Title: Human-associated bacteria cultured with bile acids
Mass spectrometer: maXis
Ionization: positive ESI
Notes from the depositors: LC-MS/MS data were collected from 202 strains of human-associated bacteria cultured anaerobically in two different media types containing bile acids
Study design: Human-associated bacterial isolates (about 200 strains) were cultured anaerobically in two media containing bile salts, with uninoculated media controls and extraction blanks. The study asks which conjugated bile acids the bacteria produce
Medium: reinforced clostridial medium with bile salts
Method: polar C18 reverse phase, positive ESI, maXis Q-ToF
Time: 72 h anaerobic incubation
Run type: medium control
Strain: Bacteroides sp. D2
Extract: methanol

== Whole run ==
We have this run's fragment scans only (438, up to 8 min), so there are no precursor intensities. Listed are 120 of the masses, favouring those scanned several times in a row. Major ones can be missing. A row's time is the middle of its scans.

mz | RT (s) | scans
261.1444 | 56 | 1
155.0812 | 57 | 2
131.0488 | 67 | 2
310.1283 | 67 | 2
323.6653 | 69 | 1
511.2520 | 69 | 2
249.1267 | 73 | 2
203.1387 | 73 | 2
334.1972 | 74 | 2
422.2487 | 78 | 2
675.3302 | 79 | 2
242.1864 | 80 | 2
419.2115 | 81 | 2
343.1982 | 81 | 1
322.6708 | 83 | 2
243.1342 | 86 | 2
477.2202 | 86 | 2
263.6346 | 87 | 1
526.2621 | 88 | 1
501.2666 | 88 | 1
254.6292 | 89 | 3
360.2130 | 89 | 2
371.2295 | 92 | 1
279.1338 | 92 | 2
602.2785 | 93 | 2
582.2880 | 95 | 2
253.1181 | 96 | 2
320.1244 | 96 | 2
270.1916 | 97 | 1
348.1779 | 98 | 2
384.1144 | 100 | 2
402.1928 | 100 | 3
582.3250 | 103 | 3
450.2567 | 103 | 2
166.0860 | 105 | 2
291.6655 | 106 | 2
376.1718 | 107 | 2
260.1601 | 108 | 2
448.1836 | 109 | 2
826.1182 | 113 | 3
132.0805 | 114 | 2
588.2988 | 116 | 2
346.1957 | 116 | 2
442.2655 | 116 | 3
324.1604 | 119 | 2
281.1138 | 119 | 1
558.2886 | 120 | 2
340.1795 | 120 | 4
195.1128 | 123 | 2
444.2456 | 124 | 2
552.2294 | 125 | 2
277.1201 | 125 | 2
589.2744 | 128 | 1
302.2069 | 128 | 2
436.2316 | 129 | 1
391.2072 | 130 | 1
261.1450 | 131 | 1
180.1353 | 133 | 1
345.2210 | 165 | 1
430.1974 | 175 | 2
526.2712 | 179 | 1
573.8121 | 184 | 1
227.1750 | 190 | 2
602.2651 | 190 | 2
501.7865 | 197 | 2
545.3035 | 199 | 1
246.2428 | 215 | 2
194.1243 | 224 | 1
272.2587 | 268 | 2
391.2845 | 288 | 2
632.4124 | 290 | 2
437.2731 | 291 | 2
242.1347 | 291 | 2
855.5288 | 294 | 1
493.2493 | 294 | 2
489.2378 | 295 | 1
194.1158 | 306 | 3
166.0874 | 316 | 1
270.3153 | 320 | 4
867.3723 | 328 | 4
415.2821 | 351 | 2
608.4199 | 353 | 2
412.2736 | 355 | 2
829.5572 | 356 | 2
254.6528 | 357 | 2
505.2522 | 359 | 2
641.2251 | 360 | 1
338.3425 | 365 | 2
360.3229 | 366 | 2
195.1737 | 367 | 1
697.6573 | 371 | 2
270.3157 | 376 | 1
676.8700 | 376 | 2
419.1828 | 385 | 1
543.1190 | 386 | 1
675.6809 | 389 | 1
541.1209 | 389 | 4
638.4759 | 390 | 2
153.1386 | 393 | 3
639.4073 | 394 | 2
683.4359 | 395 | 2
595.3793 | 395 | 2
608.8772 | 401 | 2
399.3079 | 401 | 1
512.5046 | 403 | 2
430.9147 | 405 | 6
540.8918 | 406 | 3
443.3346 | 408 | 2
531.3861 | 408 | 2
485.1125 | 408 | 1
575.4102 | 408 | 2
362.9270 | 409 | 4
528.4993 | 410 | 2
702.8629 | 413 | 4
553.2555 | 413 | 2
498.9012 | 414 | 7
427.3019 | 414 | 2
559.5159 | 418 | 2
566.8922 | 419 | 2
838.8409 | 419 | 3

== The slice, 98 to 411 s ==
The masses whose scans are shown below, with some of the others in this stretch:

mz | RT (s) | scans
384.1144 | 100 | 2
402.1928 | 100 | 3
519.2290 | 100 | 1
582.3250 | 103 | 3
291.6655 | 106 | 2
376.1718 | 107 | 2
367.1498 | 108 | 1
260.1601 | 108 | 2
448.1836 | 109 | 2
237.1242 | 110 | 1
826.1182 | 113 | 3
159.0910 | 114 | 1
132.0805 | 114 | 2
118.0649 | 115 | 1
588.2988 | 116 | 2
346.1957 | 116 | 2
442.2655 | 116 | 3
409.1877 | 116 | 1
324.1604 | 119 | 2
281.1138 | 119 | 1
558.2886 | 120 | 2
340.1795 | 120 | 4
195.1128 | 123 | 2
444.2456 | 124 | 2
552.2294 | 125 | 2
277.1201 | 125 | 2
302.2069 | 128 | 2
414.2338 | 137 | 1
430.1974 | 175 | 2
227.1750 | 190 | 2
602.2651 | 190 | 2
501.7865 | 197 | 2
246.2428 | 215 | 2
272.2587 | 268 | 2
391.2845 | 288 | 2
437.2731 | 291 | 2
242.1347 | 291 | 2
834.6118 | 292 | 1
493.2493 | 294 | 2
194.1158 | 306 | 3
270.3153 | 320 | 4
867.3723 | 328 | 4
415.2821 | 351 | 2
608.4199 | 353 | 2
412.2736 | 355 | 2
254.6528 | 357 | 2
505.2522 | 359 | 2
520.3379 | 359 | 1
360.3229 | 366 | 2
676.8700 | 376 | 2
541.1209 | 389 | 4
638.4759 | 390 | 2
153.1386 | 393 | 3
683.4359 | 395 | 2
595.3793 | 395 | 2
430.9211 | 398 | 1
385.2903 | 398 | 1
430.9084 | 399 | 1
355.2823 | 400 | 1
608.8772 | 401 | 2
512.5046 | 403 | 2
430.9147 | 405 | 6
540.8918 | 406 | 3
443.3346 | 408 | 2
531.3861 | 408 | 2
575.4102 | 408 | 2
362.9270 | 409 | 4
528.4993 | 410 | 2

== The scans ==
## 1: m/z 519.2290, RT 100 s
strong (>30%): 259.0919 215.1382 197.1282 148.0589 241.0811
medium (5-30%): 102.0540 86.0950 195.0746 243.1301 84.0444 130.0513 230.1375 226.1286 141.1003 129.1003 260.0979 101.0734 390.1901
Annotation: Ion C21H35N4O11+, likely [M+H]+ of C21H34N4O11; structure open. Class: Polypeptides.
Chance of each structure for C21H34N4O11 [M+H]+: CC(C)CC(NC(=O)C(N)CCC(=O)O)C(=O)NC(CCC(=O)O)C(=O)NC(CCC(=O)O)C(=O)O (in silico) 0.09; CCC(C)C(NC(=O)C(N)CCC(=O)O)C(=O)NC(CCC(=O)O)C(=O)NC(CCC(=O)O)C(=O)O (in silico) 0.04; none of these 0.87
Assigned peaks: 259.0919 C10H15N2O6+; 243.1301 C6H19N4O6+; 241.0811 C10H13N2O5+; 226.1286 C8H20NO6+; 215.1382 C10H19N2O3+; 197.1282 C10H17N2O2+; 84.0444 C4H6NO+

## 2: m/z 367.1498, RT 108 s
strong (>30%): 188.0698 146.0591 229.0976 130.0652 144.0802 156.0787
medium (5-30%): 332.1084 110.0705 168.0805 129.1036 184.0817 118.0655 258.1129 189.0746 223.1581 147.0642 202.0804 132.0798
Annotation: Level 3: C17H22N2O7 | [M+H]+ | 1-beta-D-Glucopyranosyl-L-tryptophan or isomer | OC1C(O)C(O)C(CO)OC1n1cc(CC(N)C(=O)O)c2ccccc21. Compound class: Nucleosides, nucleotides, and analogues > Nucleoside and nucleotide analogues.
Assigned peaks: 258.1129 C15H16NO3+ (C2H7NO4 lost); 229.0976 C13H13N2O2+ (C4H10O5 lost); 188.0698 C11H10NO2+ (C6H13NO5 lost); 168.0805 C12H10N+ (C5H13NO7 lost); 146.0591 C9H8NO+; 144.0802 C10H10N+; 132.0798 C9H10N+; 130.0652 C9H8N+; 118.0655 C8H8N+

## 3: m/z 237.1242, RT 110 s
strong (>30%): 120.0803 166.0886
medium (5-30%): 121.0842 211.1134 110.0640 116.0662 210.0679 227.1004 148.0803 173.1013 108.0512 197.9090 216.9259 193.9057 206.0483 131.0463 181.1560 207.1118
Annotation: Ion C12H17N2O3+, likely [M+H]+ of C12H16N2O3; structure open. Class: Carboxylic acids and derivatives.
Chance of each structure for C12H16N2O3 [M+H]+: beta-Ala-Phe, NCCC(=O)NC(Cc1ccccc1)C(=O)O 0.22; Ala-phe, CC(N)C(=O)NC(Cc1ccccc1)C(=O)O 0.21; none of these 0.57
Assigned peaks: 207.1118 C11H15N2O2+ (CH2O lost); 120.0803 C8H10N+ (C4H7NO3 lost)

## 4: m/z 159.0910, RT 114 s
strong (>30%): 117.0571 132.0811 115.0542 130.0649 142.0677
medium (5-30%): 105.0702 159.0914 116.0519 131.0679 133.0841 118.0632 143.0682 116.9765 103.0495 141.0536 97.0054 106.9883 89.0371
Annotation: Ion C10H11N2+, likely [M+H]+ of C10H10N2; structure open. Class: Indoles and derivatives.
Chance of each structure for C10H10N2 [M+H]+: 1,2,3,4-tetrahydropyrrolo[2,3-b]indole, c1ccc2c3c([nH]c2c1)NCC3 0.39; 3-(aziridin-2-yl)-1H-indole, c1ccc2c(C3CN3)c[nH]c2c1 0.10; 2-(1H-indol-3-yl)ethanimine, N=CCc1c[nH]c2ccccc12 0.06; none of these 0.45
Assigned peaks: 159.0914 precursor; 132.0811 C9H10N+ (HCN lost); 130.0649 C9H8N+ (CH3N lost); 117.0571 C8H7N+•; 115.0542 C9H7+ (CH4N2 lost); 105.0702 C8H9+ (C2H2N2 lost)

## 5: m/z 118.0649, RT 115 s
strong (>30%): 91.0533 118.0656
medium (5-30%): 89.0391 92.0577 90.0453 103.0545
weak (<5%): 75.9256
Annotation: The ion is C8H8N+.
Assigned peaks: 118.0656 precursor; 91.0533 C7H7+ (HCN lost); 89.0391 C7H5+ (CH3N lost)

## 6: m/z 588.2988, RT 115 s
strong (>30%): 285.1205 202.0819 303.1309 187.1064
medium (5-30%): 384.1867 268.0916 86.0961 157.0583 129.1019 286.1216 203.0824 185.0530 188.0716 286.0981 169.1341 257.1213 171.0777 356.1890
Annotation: Ion C24H42N7O10+, likely [M+H]+ of C24H41N7O10; structure open. Class: Carboxylic acids and derivatives.
Assigned peaks: 356.1890 C10H26N7O7+; 303.1309 C11H19N4O6+; 202.0819 C7H12N3O4+; 188.0716 C11H10NO2+; 169.1341 C9H17N2O+; 129.1019 C6H13N2O+; 86.0961 C5H12N+

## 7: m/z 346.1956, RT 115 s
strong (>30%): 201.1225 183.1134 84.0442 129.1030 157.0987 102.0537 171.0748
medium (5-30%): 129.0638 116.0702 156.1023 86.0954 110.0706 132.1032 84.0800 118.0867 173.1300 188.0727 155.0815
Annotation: Ion C15H28N3O6+, likely [M+H]+ of C15H27N3O6; structure open.
Chance of each structure for C15H27N3O6 [M+H]+: Glu-Val-Val, CC(C)C(NC(=O)C(NC(=O)C(N)CCC(=O)O)C(C)C)C(=O)O 0.10; none of these 0.90
Assigned peaks: 201.1225 C9H17N2O3+ (C6H11NO3 lost); 183.1134 C9H15N2O2+ (C6H13NO4 lost); 156.1023 C8H14NO2+ (C7H14N2O4 lost); 155.0815 C7H11N2O2+ (C8H17NO4 lost); 129.1030 C6H13N2O+; 118.0867 C5H12NO2+; 116.0702 C5H10NO2+; 110.0706 C5H8N3+; 84.0800 C5H10N+; 84.0442 C4H6NO+

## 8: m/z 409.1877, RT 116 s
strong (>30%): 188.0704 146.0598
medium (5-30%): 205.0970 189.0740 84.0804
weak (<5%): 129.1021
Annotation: The ion is C22H25N4O4+. Class: Indoles and derivatives.
Assigned peaks: 205.0970 C11H13N2O2+; 188.0704 C11H10NO2+; 146.0598 C9H8NO+; 129.1021 C6H13N2O+; 84.0804 C5H10N+

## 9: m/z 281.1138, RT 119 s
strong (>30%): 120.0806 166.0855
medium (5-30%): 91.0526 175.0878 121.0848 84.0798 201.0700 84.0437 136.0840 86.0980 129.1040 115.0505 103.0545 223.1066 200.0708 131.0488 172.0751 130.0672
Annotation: [M+H]+ of C13H16N2O5: Asp-Phe, NC(CC(=O)O)C(=O)NC(Cc1ccccc1)C(=O)O, or an isomer much like it. Class: Carboxylic acids and derivatives.
Assigned peaks: 223.1066 C11H15N2O3+ (C2H2O2 lost); 200.0708 C12H10NO2+; 172.0751 C11H10NO+ (C2H7NO4 lost); 166.0855 C9H12NO2+ (C4H5NO3 lost); 131.0488 C9H7O+ (C4H10N2O4 lost); 120.0806 C8H10N+ (C5H7NO5 lost); 115.0505 C4H7N2O2+ (C9H10O3 lost); 103.0545 C8H7+ (C5H10N2O5 lost); 84.0798 C5H10N+ (C8H7NO5 lost); 84.0437 C4H6NO+ (C9H11NO4 lost)

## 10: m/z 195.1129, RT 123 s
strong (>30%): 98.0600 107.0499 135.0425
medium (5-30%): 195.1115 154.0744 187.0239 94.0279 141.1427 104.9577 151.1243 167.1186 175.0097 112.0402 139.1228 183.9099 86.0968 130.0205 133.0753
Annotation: The ion is C10H15N2O2+.
Assigned peaks: 195.1115 precursor; 167.1186 C9H15N2O+ (CO lost); 154.0744 C7H10N2O2+•; 139.1228 C8H15N2+ (C2O2 lost); 133.0753 C8H9N2+ (C2H6O2 lost); 112.0402 C5H6NO2+ (C5H9N lost); 107.0499 C7H7O+ (C3H8N2O lost); 98.0600 C5H8NO+ (C5H7NO lost); 94.0279 C5H4NO+ (C5H11NO lost); 86.0968 C5H12N+ (C5H3NO2 lost)

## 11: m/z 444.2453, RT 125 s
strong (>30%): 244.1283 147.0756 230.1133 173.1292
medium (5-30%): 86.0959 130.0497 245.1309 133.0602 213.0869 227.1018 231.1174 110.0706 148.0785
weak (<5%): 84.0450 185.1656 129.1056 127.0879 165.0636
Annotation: Ion C19H34N5O7+, likely [M+H]+ of C19H33N5O7; structure open.
Assigned peaks: 244.1283 C10H18N3O4+; 230.1133 C9H16N3O4+; 227.1018 C10H15N2O4+; 213.0869 C9H13N2O4+; 185.1656 C10H21N2O+; 173.1292 C8H17N2O2+; 147.0756 C5H11N2O3+; 133.0602 C4H9N2O3+; 130.0497 C5H8NO3+; 110.0706 C5H8N3+; 86.0959 C5H12N+; 84.0450 C4H6NO+

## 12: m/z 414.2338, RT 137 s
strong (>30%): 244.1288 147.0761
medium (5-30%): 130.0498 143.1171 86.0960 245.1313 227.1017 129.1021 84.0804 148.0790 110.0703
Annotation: Ion C18H32N5O6+, likely [M+H]+ of C18H31N5O6; structure open. Class: Polypeptides.
Assigned peaks: 244.1288 C10H18N3O4+ (C8H14N2O2 lost); 227.1017 C10H15N2O4+ (C8H17N3O2 lost); 147.0761 C5H11N2O3+; 143.1171 C7H15N2O+; 130.0498 C5H8NO3+; 129.1021 C6H13N2O+; 110.0703 C5H8N3+; 86.0960 C5H12N+; 84.0804 C5H10N+

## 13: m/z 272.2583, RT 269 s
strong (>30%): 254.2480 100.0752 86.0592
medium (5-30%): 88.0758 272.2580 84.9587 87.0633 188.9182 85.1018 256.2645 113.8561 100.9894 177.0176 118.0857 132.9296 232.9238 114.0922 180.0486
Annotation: The ion is C16H34NO2+.
Assigned peaks: 272.2580 precursor; 254.2480 C16H32NO+ (H2O lost); 118.0857 C5H12NO2+ (C11H22 lost); 114.0922 C6H12NO+ (C10H22O lost); 100.0752 C5H10NO+ (C11H24O lost); 88.0758 C4H10NO+ (C12H24O lost); 86.0592 C4H8NO+ (C12H26O lost); 85.1018 C6H13+ (C10H21NO2 lost)

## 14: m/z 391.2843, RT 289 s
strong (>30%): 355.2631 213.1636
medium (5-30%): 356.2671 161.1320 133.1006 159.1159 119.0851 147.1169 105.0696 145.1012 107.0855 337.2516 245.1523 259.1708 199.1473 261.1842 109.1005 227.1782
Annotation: Putatively cholic acid (C24H40O5, [M+H-H2O]+): CC(CCC(=O)O)C1CCC2C3C(O)CC4CC(O)CCC4(C)C3CC(O)C12C. (Lipids and lipid-like molecules > Steroids and steroid derivatives).
Assigned peaks: 355.2631 C24H35O2+ (2 H2O lost); 337.2516 C24H33O+ (3 H2O lost); 261.1842 C17H25O2+ (C7H14O2 lost); 259.1708 C17H23O2+ (C7H16O2 lost); 245.1523 C16H21O2+ (C8H18O2 lost); 227.1782 C17H23+ (C7H16O4 lost); 213.1636 C16H21+ (C8H18O4 lost); 199.1473 C15H19+ (C9H20O4 lost); 161.1320 C12H17+; 159.1159 C12H15+; 147.1169 C11H15+; 145.1012 C11H13+; 133.1006 C10H13+; 119.0851 C9H11+; 109.1005 C8H13+; 107.0855 C8H11+; 105.0696 C8H9+

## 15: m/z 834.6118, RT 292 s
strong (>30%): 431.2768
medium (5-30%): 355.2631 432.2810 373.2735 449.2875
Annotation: Best ion formula, uncertain: C48H84NO10+.
Assigned peaks: 449.2875 C26H41O6+; 431.2768 C26H39O5+; 373.2735 C24H37O3+; 355.2631 C24H35O2+

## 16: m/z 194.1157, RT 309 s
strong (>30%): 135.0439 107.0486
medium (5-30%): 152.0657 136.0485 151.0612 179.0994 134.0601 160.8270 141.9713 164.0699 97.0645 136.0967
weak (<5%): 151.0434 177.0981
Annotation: The ion is C11H16NO2+.
Assigned peaks: 164.0699 C9H10NO2+ (C2H6 lost); 135.0439 C8H7O2+ (C3H9N lost); 134.0601 C8H8NO+ (C3H8O lost); 107.0486 C7H7O+ (C4H9NO lost); 97.0645 C6H9O+ (C5H7NO lost)

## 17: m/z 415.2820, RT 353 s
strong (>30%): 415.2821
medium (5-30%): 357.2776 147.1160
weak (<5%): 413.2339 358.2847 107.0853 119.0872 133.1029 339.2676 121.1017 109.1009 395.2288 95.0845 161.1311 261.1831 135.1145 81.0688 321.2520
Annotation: [M+Na]+ of C24H40O4: ChenoDeoxyCholic acid, CC(CCC(=O)O)C1CCC2C3C(O)CC4CC(O)CCC4(C)C3CCC12C, or an isomer much like it. Class: Steroids and steroid derivatives.
Assigned peaks: 415.2821 precursor; 261.1831 C15H26NaO2+ (C9H14O2 lost); 147.1160 C11H15+; 121.1017 C9H13+; 109.1009 C8H13+; 107.0853 C8H11+

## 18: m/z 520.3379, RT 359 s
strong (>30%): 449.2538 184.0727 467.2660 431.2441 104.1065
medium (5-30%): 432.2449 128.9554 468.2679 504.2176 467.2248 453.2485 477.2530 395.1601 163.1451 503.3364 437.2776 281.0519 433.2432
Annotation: LPC 18:2, C26H50NO7P, [M+H]+; lysophosphatidylcholine by its class-specific fragments.
Assigned peaks: 431.2441 C21H38NO6P+•; 184.0727 C5H15NO4P+; 104.1065 C5H14NO+

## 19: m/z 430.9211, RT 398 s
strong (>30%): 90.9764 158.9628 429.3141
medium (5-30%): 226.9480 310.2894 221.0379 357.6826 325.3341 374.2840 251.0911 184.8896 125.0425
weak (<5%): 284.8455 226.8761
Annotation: Reads as inorganic or metal-containing ion.

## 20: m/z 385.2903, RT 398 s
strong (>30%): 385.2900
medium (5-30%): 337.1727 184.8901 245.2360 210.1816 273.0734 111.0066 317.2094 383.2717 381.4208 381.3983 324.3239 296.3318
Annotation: Reads as siloxane background ion. A better scan would help confirm this.

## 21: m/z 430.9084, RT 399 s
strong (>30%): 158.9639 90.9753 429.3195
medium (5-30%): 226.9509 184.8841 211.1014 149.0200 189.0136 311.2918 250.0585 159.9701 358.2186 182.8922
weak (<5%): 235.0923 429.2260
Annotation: Reads as inorganic or metal-containing ion.

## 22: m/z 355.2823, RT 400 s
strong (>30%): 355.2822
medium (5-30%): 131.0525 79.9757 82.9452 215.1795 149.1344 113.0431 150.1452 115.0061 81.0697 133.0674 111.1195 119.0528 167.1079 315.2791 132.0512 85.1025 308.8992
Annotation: Best ion formula, uncertain: C21H39O4+. A better scan would help confirm this.

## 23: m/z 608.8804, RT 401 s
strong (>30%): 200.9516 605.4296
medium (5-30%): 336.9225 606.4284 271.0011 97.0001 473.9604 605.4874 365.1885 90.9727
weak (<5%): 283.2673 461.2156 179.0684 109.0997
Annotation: Reads as inorganic or metal-containing ion. A better scan would help confirm this.

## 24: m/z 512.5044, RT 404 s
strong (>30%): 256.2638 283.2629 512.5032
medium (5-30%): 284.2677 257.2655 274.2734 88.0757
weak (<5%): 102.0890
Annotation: The ion is C32H66NO3+.
Assigned peaks: 512.5032 precursor; 283.2629 C18H35O2+; 274.2734 C16H36NO2+; 256.2638 C16H34NO+; 88.0757 C4H10NO+

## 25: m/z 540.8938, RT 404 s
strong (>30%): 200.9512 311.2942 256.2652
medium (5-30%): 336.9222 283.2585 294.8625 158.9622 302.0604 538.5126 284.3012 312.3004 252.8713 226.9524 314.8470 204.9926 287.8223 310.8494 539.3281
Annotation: Reads as inorganic or metal-containing ion. A better scan would help confirm this.

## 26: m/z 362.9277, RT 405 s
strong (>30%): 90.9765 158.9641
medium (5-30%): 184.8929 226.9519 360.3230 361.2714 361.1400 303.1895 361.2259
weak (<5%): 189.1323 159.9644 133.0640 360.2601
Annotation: Reads as salt cluster ion.

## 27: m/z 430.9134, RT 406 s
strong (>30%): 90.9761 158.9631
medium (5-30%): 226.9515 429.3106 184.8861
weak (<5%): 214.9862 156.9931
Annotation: Reads as salt cluster ion.

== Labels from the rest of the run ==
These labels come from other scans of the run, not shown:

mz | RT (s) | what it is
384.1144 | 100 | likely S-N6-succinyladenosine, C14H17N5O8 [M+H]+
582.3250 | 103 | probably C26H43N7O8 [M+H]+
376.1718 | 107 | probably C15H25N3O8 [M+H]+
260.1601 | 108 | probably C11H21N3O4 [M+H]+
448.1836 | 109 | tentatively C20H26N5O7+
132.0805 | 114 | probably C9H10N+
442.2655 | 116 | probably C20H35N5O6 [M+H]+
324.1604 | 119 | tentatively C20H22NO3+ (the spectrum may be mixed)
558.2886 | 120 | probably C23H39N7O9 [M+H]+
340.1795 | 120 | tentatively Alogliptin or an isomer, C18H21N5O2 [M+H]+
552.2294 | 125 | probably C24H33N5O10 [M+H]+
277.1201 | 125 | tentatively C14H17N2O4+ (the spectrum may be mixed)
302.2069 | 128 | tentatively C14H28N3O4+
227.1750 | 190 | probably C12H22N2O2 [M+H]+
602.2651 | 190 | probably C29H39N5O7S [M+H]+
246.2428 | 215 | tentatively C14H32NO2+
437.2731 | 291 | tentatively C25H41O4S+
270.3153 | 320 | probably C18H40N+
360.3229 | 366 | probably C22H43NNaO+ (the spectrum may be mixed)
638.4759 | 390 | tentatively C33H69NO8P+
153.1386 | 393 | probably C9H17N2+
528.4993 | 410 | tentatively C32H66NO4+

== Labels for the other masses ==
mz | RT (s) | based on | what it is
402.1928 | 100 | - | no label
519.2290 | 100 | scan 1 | probably C21H34N4O11 [M+H]+
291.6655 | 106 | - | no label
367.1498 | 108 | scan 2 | tentatively 1-beta-D-Glucopyranosyl-L-tryptophan or an isomer, C17H22N2O7 [M+H]+
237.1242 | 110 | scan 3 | probably C12H16N2O3 [M+H]+
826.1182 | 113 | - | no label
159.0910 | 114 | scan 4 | probably C10H10N2 [M+H]+
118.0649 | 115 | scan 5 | C8H8N+
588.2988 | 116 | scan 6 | probably C24H41N7O10 [M+H]+
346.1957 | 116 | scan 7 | probably C15H27N3O6 [M+H]+
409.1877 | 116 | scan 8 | C22H25N4O4+
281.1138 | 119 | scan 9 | Asp-Phe or an isomer, C13H16N2O5 [M+H]+
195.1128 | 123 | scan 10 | C10H15N2O2+
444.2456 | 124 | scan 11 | probably C19H33N5O7 [M+H]+
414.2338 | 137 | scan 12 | probably C18H31N5O6 [M+H]+
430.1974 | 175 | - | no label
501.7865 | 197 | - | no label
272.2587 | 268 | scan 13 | C16H34NO2+
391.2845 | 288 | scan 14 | putatively cholic acid, C24H40O5 [M+H-H2O]+
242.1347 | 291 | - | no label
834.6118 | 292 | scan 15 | tentatively C48H84NO10+
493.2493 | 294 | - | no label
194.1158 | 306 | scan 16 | C11H16NO2+
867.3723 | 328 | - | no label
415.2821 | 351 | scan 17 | ChenoDeoxyCholic acid or an isomer, C24H40O4 [M+Na]+
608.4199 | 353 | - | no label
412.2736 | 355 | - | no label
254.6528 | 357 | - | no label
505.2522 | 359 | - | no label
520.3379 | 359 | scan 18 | LPC 18:2, C26H50NO7P [M+H]+
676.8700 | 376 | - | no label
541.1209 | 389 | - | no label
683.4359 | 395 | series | likely a PEG-type polymer or detergent, in a series 44.026 Da apart in neutral mass
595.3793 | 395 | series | likely a PEG-type polymer or detergent, in a series 44.026 Da apart in neutral mass
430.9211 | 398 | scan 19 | probably an inorganic or metal-containing ion
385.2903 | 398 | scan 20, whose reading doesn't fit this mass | no label
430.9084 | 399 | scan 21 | probably an inorganic or metal-containing ion
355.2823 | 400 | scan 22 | tentatively C21H39O4+
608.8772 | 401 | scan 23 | probably an inorganic or metal-containing ion
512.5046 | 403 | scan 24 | C32H66NO3+
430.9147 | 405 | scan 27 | probably a salt cluster ion
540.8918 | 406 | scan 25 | probably an inorganic or metal-containing ion
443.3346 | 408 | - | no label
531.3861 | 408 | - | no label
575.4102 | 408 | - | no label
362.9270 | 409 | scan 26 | probably a salt cluster ion